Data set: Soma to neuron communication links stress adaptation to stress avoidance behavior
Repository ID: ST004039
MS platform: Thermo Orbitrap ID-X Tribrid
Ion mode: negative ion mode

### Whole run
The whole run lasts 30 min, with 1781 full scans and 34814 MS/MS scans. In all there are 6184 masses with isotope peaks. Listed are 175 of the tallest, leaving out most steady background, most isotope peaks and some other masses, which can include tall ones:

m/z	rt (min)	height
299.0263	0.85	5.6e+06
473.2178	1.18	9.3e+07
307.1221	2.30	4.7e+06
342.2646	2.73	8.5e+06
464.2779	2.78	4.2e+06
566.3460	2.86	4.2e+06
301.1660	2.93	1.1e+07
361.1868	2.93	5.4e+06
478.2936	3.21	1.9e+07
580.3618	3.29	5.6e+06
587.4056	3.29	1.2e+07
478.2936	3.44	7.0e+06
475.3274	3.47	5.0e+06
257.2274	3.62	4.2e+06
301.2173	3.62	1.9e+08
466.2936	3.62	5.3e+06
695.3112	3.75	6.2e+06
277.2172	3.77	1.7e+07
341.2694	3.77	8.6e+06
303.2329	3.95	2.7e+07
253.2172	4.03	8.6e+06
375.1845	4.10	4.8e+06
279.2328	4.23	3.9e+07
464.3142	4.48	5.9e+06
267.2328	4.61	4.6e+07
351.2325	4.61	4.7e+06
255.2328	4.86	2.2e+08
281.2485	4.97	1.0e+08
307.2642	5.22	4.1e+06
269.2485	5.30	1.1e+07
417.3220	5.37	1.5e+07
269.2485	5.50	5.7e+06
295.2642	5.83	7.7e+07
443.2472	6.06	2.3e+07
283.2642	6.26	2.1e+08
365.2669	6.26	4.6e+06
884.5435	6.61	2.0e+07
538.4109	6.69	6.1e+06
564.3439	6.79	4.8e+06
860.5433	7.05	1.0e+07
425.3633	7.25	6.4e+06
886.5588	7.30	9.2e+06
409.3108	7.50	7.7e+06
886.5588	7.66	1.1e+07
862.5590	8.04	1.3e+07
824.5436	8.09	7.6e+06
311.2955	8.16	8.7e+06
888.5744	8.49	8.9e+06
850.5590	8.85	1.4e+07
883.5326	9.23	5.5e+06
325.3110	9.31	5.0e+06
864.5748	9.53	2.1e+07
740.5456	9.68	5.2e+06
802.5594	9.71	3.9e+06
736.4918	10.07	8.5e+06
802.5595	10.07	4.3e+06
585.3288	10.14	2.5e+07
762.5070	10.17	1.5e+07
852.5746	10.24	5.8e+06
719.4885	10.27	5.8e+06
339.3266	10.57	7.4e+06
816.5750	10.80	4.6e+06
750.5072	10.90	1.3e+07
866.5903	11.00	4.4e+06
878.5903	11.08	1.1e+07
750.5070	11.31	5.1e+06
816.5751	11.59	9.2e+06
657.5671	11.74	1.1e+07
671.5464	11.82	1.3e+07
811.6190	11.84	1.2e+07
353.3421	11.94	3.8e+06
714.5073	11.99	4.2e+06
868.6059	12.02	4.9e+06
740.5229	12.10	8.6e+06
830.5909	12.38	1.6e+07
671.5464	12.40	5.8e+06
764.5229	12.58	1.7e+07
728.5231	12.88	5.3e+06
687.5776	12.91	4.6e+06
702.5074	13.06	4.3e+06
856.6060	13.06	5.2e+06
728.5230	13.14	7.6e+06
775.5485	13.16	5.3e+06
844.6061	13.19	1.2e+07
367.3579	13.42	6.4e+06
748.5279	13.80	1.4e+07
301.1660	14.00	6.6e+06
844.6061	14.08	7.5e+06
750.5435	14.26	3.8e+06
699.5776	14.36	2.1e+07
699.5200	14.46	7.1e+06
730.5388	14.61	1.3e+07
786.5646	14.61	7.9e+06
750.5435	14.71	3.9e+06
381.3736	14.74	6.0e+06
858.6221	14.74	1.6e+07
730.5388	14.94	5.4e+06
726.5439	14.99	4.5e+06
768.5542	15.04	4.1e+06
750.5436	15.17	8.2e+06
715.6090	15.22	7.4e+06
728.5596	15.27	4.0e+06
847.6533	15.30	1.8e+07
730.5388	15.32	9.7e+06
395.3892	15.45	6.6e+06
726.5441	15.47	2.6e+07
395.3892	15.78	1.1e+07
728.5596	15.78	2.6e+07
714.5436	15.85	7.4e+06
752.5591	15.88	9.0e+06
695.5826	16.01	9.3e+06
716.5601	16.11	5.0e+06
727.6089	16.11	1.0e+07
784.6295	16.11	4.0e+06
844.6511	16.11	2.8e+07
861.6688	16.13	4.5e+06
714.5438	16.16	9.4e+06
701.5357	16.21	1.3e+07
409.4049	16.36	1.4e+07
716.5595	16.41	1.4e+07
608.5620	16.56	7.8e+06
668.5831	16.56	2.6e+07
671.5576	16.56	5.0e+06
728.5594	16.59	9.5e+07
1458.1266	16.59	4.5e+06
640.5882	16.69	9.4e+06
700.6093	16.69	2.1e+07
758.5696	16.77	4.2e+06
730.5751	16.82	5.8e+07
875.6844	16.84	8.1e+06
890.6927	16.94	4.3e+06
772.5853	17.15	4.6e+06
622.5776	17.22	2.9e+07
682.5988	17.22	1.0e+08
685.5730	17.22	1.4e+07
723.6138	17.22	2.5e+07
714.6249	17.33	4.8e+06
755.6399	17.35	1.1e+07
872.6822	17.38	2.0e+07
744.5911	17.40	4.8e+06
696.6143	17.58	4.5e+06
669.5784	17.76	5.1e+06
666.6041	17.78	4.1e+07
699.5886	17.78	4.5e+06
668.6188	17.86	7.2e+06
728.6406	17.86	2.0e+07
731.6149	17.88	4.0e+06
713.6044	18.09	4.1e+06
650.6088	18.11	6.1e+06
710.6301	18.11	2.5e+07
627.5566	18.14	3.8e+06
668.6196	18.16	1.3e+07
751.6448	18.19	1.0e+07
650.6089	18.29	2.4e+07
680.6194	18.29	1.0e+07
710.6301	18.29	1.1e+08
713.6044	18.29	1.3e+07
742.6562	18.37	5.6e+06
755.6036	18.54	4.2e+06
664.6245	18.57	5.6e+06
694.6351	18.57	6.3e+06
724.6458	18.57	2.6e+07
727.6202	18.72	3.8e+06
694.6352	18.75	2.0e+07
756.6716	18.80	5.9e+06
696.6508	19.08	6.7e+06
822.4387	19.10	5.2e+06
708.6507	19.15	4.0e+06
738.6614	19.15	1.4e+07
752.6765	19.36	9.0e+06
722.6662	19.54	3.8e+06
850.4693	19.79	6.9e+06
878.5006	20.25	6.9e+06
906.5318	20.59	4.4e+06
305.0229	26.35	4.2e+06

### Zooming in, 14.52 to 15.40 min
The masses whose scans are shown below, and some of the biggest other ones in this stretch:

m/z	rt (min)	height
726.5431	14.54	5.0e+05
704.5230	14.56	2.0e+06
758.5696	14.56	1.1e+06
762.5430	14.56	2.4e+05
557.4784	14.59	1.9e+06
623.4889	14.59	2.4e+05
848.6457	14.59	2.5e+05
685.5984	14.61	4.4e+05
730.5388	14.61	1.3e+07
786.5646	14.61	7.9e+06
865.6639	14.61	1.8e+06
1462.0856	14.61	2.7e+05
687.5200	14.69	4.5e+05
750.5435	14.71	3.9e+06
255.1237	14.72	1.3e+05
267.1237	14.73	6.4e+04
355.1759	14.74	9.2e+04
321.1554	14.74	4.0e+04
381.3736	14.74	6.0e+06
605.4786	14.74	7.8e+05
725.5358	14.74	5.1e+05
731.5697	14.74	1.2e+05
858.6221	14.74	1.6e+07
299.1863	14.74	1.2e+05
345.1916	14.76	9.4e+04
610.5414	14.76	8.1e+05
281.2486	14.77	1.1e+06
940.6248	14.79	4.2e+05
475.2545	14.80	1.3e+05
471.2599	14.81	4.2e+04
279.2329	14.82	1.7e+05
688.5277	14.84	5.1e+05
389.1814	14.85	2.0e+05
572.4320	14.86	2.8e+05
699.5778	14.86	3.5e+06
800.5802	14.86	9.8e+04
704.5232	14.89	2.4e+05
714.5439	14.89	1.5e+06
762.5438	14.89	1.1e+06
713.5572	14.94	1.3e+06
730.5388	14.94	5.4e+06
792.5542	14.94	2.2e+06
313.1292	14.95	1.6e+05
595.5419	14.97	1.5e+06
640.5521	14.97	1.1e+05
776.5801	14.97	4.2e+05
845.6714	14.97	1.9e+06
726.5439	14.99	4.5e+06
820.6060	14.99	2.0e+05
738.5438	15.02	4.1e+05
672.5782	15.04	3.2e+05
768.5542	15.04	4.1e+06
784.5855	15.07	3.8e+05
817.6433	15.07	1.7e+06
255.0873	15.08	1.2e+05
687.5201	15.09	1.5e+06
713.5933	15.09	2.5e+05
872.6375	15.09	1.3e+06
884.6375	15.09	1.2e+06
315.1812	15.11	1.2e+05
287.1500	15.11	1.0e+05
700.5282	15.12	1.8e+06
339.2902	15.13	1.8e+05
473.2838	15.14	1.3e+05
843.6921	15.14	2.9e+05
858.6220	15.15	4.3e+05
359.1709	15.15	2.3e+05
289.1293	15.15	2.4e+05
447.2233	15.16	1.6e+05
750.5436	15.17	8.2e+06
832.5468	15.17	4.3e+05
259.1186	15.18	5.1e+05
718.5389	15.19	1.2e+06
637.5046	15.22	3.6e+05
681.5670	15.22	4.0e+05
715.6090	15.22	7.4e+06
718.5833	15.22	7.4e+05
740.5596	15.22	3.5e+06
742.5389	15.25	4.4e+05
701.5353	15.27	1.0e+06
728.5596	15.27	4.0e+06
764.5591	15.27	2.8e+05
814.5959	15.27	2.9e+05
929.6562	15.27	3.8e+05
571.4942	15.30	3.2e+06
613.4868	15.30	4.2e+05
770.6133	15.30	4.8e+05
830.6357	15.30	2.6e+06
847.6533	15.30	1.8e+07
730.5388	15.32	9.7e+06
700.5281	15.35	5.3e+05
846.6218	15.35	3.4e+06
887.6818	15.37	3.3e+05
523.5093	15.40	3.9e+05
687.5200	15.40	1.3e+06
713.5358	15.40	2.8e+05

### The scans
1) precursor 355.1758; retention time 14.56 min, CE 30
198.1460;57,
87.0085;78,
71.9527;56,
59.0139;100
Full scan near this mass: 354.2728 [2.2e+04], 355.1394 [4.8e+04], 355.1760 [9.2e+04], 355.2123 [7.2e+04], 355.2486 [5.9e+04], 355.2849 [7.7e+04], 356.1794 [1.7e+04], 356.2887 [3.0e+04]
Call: Tentative composition C18H27O7-. The spectrum may be mixed.
Peak formulas, by exact mass: m/z 59.0139 C2H3O2-; m/z 87.0085 C3H3O3-

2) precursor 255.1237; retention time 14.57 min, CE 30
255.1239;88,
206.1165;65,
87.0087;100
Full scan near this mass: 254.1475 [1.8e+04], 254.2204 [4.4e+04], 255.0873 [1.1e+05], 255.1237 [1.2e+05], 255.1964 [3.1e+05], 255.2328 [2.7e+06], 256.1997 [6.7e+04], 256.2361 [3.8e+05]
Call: Ion formula C13H19O5-; adduct and structure open. This scan alone may not settle the call. The spectrum may be mixed.
Possible structures for C12H18O3 [M+HCOO]- (probability): Jasmonic acid, CCC=CCC1C(=O)CCC1CC(=O)O (0.23); none of these (0.77)
Peak formulas, by exact mass: m/z 87.0087 C3H3O3-; m/z 255.1239 C13H19O5- (precursor)

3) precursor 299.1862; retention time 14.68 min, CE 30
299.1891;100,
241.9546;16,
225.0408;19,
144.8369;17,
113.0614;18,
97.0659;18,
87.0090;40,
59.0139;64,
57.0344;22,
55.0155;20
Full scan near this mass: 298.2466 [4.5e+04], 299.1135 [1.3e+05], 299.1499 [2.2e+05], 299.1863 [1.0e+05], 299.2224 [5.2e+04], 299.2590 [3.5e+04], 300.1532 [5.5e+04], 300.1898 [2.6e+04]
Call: Tentative formulas, best first: C16H27O5-, score 0.78. If C16H27O5-: assigned product ions: 113.0614 C6H9O2-, 97.0659 C6H9O-, 87.0090 C3H3O3-, 59.0139 C2H3O2-, 57.0344 C3H5O-. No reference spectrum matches. The spectrum may be mixed.

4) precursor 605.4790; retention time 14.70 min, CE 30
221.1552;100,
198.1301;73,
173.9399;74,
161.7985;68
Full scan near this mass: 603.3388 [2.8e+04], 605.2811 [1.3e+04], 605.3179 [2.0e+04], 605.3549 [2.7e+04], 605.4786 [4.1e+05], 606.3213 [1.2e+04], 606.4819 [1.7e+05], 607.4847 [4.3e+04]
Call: Tentative composition C37H65O6-. This scan alone may not settle the call. Much of the strong signal is not assigned to this ion.

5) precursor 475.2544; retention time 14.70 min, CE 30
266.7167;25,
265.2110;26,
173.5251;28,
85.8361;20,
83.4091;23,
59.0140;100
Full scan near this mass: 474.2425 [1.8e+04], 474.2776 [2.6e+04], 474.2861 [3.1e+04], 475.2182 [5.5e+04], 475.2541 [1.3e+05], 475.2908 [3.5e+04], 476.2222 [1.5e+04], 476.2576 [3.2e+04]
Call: Tentative composition C23H39O10-. This scan alone may not settle the call. Much of the strong signal is not assigned to this ion.

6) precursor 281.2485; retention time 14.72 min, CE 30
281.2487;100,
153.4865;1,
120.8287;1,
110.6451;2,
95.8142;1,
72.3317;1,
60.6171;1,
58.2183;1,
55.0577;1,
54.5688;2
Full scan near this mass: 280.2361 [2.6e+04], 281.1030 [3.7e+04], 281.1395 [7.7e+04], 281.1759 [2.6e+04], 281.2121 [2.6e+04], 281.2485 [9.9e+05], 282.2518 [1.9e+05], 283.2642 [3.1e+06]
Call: Tentative composition C18H33O2-. This scan alone may not settle the call.

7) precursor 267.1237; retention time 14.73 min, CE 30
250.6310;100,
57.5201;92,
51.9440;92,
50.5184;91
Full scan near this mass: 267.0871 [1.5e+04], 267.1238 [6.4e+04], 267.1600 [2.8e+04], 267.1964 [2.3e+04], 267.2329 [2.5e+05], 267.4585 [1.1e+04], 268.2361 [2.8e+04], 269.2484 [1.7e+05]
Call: Tentative composition C14H19O5-. Another ion of the same compound would help confirm this. The spectrum may be mixed.

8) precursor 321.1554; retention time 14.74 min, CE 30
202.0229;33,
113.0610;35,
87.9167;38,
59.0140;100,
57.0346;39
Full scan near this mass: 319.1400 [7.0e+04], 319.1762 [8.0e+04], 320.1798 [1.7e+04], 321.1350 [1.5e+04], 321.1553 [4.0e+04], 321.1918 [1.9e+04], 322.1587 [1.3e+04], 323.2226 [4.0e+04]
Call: Tentative composition C14H25O8-.
Peak formulas, by exact mass: m/z 57.0346 C3H5O-; m/z 59.0140 C2H3O2-; m/z 113.0610 C6H9O2-

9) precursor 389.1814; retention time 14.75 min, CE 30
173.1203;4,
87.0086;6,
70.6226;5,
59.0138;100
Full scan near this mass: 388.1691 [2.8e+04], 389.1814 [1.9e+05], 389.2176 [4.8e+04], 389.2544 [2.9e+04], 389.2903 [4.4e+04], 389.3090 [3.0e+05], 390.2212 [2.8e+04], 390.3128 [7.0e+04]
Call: Ion formula C18H29O9-; adduct and structure open. The spectrum may be mixed.
Peak formulas, by exact mass: m/z 59.0138 C2H3O2-; m/z 87.0086 C3H3O3-

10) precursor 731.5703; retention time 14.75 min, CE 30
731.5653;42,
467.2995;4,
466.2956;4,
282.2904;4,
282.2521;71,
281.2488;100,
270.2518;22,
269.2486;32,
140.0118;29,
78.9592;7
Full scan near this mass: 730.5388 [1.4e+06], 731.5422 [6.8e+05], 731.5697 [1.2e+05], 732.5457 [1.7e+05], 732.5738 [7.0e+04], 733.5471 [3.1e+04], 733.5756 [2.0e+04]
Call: A weak lead: PE-Cer 38:1;O3, C40H81N2O7P, [M-H]-. The spectrum may be mixed.
Peak formulas, by exact mass: m/z 78.9592 O3P-; m/z 140.0118 C2H7NO4P-; m/z 269.2486 C17H33O2-; m/z 281.2488 C18H33O2-; m/z 731.5653 C40H80N2O7P- (precursor)

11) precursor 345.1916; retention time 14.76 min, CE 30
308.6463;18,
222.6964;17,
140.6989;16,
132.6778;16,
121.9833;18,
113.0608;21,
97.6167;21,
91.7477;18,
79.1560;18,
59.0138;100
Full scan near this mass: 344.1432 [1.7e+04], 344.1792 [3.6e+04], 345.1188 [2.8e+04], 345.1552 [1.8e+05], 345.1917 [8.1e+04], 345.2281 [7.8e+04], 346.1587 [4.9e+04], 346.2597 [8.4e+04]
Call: Tentative composition C17H29O7-. Much of the strong signal is not assigned to this ion. The spectrum may be mixed.

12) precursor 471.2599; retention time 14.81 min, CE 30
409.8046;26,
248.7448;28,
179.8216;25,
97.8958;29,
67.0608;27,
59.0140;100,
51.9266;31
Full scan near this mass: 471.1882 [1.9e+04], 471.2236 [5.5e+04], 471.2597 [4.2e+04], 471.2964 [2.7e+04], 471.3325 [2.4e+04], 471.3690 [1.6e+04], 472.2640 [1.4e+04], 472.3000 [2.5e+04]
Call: Tentative composition C24H39O9-. Another ion of the same compound would help confirm this. Much of the strong signal is not assigned to this ion. The spectrum may be mixed.

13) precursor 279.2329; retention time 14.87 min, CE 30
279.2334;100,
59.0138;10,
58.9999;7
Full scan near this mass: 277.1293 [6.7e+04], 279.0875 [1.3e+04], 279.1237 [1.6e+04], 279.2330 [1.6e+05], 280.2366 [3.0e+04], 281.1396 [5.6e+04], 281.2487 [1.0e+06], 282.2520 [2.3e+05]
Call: Ion formula C18H31O2-; adduct and structure open. Another ion of the same compound would help confirm this.
Peak formulas, by exact mass: m/z 59.0138 C2H3O2-; m/z 279.2334 C18H31O2- (precursor)

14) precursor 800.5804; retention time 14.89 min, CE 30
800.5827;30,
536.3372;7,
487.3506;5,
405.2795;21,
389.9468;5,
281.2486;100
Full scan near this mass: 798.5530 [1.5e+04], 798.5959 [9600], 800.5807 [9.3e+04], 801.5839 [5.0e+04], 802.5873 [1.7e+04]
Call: Ion formula C44H83NO9P-; adduct and structure open.
Peak formulas, by exact mass: m/z 281.2486 C18H33O2-; m/z 405.2795 C28H37O2-; m/z 536.3372 C26H51NO8P-; m/z 800.5827 C44H83NO9P- (precursor)

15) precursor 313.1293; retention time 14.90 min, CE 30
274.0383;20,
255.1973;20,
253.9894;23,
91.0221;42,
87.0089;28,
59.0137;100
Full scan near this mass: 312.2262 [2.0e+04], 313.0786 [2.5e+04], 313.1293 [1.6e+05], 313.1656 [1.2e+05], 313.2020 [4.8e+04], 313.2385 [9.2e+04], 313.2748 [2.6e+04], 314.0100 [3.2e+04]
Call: Ion formula C15H21O7-; adduct and structure open. Another ion of the same compound would help confirm this.
Peak formulas, by exact mass: m/z 59.0137 C2H3O2-; m/z 87.0089 C3H3O3-

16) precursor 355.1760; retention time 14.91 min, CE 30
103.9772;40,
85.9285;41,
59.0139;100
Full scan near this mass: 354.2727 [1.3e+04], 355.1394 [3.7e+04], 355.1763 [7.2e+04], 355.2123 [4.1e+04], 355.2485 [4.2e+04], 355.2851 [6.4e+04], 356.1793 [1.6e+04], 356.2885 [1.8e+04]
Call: Ion formula C18H27O7-; adduct and structure open. Another ion of the same compound would help confirm this.
Peak formulas, by exact mass: m/z 59.0139 C2H3O2-

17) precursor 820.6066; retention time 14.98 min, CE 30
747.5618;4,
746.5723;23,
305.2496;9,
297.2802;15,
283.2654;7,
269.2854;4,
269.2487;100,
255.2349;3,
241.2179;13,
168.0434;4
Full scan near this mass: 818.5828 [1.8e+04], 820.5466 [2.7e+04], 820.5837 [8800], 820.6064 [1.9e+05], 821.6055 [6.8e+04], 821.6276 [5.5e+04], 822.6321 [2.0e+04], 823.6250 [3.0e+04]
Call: Lipid: PC 17:0_17:0 (C42H84NO8P, [M+CH3COO]-).
Peak formulas, by exact mass: m/z 241.2179 C15H29O2-; m/z 269.2487 C17H33O2-; m/z 297.2802 C19H37O2-; m/z 746.5723 C41H81NO8P- loss of C3H6O2

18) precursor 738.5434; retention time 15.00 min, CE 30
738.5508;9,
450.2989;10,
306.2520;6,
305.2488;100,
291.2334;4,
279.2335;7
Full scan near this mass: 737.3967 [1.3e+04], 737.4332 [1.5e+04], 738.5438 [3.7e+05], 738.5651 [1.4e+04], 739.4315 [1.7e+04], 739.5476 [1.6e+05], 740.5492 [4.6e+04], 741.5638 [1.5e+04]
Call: Likely formula C42H78NO7P ([M-H]-, ion C42H77NO7P-). Likely class: Glycerophospholipids.
Peak formulas, by exact mass: m/z 279.2335 C18H31O2-; m/z 305.2488 C20H33O2-; m/z 450.2989 C22H45NO6P-; m/z 738.5508 C42H77NO7P- (precursor)

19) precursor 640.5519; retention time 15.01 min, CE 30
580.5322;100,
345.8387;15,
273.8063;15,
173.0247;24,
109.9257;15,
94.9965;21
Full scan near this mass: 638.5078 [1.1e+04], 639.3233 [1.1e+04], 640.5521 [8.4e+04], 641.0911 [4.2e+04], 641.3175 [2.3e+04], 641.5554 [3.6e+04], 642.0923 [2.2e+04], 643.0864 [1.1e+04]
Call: Probably Cer 36:1;O3, C36H71NO4, as [M+CH3COO]-.
Peak formulas, by exact mass: m/z 580.5322 C36H70NO4- loss of C2H4O2

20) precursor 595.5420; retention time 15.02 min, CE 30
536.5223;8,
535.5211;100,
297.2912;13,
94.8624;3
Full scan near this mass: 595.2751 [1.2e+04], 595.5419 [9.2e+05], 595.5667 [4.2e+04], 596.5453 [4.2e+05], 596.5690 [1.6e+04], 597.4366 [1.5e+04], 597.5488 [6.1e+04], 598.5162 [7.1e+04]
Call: Likely formula C34H68N2O2 ([M+CH3COO]-, ion C36H71N2O4-).
Possible structures for C34H68N2O2 [M+CH3COO]- (probability): N-[2-(hexadecanoylamino)ethyl]hexadecanamide, CCCCCCCCCCCCCCCC(=O)NCCNC(=O)CCCCCCCCCCCCCCC (0.18); N-[1-(hexadecanoylamino)ethyl]hexadecanamide, CCCCCCCCCCCCCCCC(=O)NC(C)NC(=O)CCCCCCCCCCCCCCC (0.05); none of these (0.77)
Peak formulas, by exact mass: m/z 297.2912 C18H37N2O-; m/z 535.5211 C34H67N2O2- loss of C2H4O2

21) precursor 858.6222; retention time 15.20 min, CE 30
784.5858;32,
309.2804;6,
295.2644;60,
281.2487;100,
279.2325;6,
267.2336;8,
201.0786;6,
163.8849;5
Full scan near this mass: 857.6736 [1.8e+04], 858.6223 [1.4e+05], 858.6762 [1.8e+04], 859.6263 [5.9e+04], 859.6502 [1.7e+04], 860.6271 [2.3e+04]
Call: phosphatidylcholine; PC 18:1_19:1; C45H86NO8P; [M+CH3COO]-. Double-bond positions are not determined.
Peak formulas, by exact mass: m/z 267.2336 C17H31O2-; m/z 279.2325 C18H31O2-; m/z 281.2487 C18H33O2-; m/z 295.2644 C19H35O2-; m/z 309.2804 C20H37O2-; m/z 784.5858 C44H83NO8P- loss of C3H6O2

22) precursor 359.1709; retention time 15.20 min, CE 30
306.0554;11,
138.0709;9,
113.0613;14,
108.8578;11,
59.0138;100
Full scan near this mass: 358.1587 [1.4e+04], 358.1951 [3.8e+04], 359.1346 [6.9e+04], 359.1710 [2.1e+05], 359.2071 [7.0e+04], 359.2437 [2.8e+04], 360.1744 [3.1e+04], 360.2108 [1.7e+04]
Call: Tentative composition C17H27O8-.
Peak formulas, by exact mass: m/z 59.0138 C2H3O2-; m/z 113.0613 C6H9O2-

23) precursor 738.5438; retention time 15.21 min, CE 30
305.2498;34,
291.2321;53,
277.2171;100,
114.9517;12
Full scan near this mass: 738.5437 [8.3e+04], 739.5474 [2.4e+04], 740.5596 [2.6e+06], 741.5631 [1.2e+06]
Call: Tentative composition C42H77NO7P-. Likely class: Glycerophospholipids.
Peak formulas, by exact mass: m/z 277.2171 C18H29O2-; m/z 291.2321 C19H31O2-

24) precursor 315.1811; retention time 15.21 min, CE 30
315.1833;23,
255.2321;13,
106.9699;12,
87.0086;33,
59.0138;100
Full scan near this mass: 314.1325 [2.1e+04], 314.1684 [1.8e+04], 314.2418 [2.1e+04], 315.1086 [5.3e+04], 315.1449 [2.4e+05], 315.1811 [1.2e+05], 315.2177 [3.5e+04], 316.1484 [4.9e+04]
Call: Tentative composition C16H27O6-. The spectrum may be mixed.
Peak formulas, by exact mass: m/z 59.0138 C2H3O2-; m/z 87.0086 C3H3O3-; m/z 315.1833 C16H27O6- (precursor)

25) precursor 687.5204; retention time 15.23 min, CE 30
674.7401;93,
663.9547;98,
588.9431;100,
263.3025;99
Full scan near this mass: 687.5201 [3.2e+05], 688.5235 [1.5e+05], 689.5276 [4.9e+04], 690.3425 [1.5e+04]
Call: Reads as inorganic or metal-containing ion.

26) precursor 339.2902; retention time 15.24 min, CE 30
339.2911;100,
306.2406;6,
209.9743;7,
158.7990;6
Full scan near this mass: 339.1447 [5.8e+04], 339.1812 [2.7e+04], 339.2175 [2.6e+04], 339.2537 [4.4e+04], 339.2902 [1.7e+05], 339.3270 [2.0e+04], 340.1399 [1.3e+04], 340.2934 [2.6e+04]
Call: Tentative composition C21H39O3-. The spectrum may be mixed.

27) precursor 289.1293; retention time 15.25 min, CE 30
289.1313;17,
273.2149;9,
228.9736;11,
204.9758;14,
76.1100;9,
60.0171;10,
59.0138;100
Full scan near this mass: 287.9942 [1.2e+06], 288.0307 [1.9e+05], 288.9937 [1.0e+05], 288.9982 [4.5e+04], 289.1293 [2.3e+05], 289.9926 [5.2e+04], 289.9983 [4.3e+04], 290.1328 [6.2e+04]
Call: Ion formula C13H21O7-; adduct and structure open. This scan alone may not settle the call. The spectrum may be mixed.
Peak formulas, by exact mass: m/z 59.0138 C2H3O2-; m/z 289.1313 C13H21O7- (precursor)

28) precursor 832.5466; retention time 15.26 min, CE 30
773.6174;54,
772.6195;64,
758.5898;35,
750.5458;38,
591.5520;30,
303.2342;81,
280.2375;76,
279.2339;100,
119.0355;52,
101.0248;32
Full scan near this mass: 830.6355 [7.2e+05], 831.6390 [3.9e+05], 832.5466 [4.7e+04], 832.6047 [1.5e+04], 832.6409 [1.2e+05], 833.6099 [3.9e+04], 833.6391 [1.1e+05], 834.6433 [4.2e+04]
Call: Tentative composition C45H80NNaO9P-. The spectrum may be mixed.
Peak formulas, by exact mass: m/z 101.0248 C4H5O3-; m/z 119.0355 C4H7O4-; m/z 279.2339 C18H31O2-; m/z 591.5520 C42H71O-; m/z 750.5458 C43H77NO7P- loss of C2H3NaO2

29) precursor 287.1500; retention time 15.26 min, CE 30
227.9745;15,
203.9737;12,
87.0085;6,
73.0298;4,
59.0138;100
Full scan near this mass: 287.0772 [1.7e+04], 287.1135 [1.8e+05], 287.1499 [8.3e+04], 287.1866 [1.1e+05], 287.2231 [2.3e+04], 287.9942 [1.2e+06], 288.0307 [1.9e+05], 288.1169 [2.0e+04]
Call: Tentative composition C14H23O6-. The spectrum may be mixed.
Peak formulas, by exact mass: m/z 59.0138 C2H3O2-; m/z 87.0085 C3H3O3-

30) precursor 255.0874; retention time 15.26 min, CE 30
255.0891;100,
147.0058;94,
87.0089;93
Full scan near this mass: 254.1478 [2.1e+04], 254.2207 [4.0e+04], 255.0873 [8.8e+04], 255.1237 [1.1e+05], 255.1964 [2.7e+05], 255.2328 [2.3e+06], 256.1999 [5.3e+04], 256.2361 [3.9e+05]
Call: Ion formula C12H15O6-; adduct and structure open. This scan alone may not settle the call. The spectrum may be mixed.

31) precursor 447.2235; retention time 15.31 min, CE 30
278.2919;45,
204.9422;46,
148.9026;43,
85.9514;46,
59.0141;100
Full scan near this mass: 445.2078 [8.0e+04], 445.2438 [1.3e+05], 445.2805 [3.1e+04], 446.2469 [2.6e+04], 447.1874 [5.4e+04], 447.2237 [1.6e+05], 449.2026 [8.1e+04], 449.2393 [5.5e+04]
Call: Tentative composition C21H35O10-. This scan alone may not settle the call. Much of the strong signal is not assigned to this ion.

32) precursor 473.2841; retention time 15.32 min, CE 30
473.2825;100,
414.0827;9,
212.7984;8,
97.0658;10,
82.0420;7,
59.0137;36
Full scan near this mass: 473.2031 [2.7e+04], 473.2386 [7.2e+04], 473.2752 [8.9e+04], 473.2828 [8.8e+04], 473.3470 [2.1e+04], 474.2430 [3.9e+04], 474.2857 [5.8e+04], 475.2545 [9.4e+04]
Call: Tentative formulas, best first: C27H41N2O3S-, score 0.31. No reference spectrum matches. The spectrum may be mixed.

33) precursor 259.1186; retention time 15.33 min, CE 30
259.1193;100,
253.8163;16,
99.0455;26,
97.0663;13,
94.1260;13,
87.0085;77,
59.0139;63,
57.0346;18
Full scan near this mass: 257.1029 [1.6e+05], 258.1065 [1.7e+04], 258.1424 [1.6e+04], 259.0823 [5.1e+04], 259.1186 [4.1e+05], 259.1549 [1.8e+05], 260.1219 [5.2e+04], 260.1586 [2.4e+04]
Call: Ion formula C12H19O6-; adduct and structure open.
Peak formulas, by exact mass: m/z 57.0346 C3H5O-; m/z 59.0139 C2H3O2-; m/z 87.0085 C3H3O3-; m/z 97.0663 C6H9O-; m/z 99.0455 C5H7O2-; m/z 259.1193 C12H19O6- (precursor)

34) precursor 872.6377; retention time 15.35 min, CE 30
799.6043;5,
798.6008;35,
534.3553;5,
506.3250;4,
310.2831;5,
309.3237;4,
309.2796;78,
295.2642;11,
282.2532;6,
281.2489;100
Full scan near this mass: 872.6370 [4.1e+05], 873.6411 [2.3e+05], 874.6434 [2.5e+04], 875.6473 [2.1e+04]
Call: Fragments are those of a phosphatidylcholine. Mass fits PC 18:1_20:1, C46H88NO8P, as [M+CH3COO]-. Chain lengths come from the fragments; sn-positions and double-bond positions are open.
Peak formulas, by exact mass: m/z 281.2489 C18H33O2-; m/z 295.2642 C19H35O2-; m/z 309.2796 C20H37O2-; m/z 506.3250 C25H49NO7P-; m/z 534.3553 C27H53NO7P-; m/z 798.6008 C45H85NO8P- loss of C3H6O2

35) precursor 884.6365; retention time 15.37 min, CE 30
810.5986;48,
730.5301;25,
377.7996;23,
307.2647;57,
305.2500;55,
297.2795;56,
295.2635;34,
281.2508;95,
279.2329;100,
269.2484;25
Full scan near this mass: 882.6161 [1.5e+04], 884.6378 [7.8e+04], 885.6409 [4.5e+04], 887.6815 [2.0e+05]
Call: Fragments are those of a phosphatidylcholine. Mass fits PC 39:3, C47H88NO8P, as [M+CH3COO]-.
Peak formulas, by exact mass: m/z 269.2484 C17H33O2-; m/z 279.2329 C18H31O2-; m/z 295.2635 C19H35O2-; m/z 297.2795 C19H37O2-; m/z 307.2647 C20H35O2-

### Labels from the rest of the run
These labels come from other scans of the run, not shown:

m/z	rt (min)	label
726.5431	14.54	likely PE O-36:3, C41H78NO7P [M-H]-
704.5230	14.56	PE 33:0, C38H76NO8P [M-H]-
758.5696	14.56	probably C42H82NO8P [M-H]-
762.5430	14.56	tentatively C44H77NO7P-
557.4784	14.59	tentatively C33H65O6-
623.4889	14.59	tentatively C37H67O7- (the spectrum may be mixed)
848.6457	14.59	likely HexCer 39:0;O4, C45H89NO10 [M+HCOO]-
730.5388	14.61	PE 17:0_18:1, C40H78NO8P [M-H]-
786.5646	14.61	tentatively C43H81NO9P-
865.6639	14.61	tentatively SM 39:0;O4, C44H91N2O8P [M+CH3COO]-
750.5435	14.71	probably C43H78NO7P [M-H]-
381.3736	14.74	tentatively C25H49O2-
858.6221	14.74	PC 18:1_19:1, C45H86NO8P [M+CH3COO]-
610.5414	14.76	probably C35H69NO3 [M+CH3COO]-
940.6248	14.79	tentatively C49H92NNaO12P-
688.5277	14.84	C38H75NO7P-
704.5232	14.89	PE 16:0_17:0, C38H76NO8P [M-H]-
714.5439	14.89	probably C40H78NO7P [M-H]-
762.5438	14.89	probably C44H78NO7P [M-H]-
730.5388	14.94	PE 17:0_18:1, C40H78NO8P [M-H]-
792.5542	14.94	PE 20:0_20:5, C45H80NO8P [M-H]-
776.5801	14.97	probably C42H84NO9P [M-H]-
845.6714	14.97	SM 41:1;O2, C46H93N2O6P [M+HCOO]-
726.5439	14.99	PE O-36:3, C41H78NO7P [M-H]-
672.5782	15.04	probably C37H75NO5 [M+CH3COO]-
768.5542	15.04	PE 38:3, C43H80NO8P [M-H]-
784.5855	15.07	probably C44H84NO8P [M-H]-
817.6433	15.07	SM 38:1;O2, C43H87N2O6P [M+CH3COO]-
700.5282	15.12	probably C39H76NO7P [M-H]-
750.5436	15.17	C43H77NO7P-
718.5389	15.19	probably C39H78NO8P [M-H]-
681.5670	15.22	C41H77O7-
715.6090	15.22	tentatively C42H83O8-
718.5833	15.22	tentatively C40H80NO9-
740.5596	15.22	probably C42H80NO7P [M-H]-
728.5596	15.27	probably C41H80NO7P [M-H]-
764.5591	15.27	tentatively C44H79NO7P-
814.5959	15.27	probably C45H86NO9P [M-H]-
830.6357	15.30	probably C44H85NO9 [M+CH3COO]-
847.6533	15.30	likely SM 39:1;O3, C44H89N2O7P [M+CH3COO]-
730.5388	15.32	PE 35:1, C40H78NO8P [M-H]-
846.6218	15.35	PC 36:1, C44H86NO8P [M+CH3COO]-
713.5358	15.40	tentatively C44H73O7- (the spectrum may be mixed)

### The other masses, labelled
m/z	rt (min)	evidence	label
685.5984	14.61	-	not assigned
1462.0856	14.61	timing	probably [2M-H]- of the molecule that gives 730.5388 (PE 17:0_18:1)
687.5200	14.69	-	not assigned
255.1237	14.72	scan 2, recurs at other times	probably C13H19O5- (the spectrum may be mixed) (perhaps background, or a peak's tail)
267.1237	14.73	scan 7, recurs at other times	tentatively C14H19O5- (the spectrum may be mixed) (perhaps background, or a peak's tail)
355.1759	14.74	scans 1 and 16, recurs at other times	tentatively C18H27O7- (the spectrum may be mixed) (perhaps background, or a peak's tail)
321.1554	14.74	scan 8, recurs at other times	tentatively C14H25O8- (perhaps background, or a peak's tail)
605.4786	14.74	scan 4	tentatively C37H65O6- (the spectrum may be mixed)
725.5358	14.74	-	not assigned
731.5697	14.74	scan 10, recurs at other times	tentatively PE-Cer 38:1;O3, C40H81N2O7P [M-H]- (the spectrum may be mixed) (perhaps background, or a peak's tail)
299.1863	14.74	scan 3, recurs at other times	not assigned (perhaps background, or a peak's tail)
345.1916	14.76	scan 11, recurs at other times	tentatively C17H29O7- (the spectrum may be mixed) (perhaps background, or a peak's tail)
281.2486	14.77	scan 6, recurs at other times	tentatively C18H33O2- (perhaps background, or a peak's tail)
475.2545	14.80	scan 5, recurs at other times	tentatively C23H39O10- (the spectrum may be mixed) (perhaps background, or a peak's tail)
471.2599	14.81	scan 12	tentatively C24H39O9- (the spectrum may be mixed)
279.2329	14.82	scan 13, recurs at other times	probably C18H31O2- (perhaps background, or a peak's tail)
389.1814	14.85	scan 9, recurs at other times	C18H29O9- (the spectrum may be mixed) (perhaps background, or a peak's tail)
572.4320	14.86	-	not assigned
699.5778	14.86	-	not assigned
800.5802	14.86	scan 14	C44H83NO9P-
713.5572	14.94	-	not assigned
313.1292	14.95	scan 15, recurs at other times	probably C15H21O7- (perhaps background, or a peak's tail)
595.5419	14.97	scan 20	probably C34H68N2O2 [M+CH3COO]-
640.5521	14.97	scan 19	likely Cer 36:1;O3, C36H71NO4 [M+CH3COO]-
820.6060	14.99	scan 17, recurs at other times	PC 17:0_17:0, C42H84NO8P [M+CH3COO]- (perhaps background, or a peak's tail)
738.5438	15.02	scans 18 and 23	probably C42H78NO7P [M-H]-
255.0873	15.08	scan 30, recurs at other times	probably C12H15O6- (the spectrum may be mixed) (perhaps background, or a peak's tail)
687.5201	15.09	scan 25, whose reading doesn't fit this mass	not assigned
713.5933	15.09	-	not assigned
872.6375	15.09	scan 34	PC 18:1_20:1, C46H88NO8P [M+CH3COO]-
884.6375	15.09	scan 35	PC 39:3, C47H88NO8P [M+CH3COO]-
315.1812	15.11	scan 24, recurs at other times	tentatively C16H27O6- (the spectrum may be mixed) (perhaps background, or a peak's tail)
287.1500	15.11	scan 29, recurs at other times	tentatively C14H23O6- (the spectrum may be mixed) (perhaps background, or a peak's tail)
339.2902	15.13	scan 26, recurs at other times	tentatively C21H39O3- (the spectrum may be mixed) (perhaps background, or a peak's tail)
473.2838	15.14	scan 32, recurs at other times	not assigned (perhaps background, or a peak's tail)
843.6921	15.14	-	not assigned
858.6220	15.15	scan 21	PC 18:1_19:1, C45H86NO8P [M+CH3COO]-
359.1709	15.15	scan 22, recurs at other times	tentatively C17H27O8- (perhaps background, or a peak's tail)
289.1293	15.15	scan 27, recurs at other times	probably C13H21O7- (the spectrum may be mixed) (perhaps background, or a peak's tail)
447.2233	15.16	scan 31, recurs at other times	tentatively C21H35O10- (the spectrum may be mixed) (perhaps background, or a peak's tail)
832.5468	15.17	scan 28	tentatively C45H80NNaO9P- (the spectrum may be mixed)
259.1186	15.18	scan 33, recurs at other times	C12H19O6- (perhaps background, or a peak's tail)
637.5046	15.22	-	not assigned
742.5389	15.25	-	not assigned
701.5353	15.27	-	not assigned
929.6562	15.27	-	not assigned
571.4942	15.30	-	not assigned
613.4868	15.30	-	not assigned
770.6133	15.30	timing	probably [M-H]- of the molecule that gives 830.6357 (C44H85NO9)
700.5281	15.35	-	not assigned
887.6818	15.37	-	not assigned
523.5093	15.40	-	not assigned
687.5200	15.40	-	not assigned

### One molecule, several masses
- At 14.61 min, 2 masses probably come from one molecule, PE 17:0_18:1 (C40H78NO8P): 730.5388 [M-H]- and 1462.0856 [2M-H]-.
- At 15.30 min, 2 masses probably come from one molecule, C44H85NO9: 830.6357 [M+CH3COO]- and 770.6133 [M-H]-.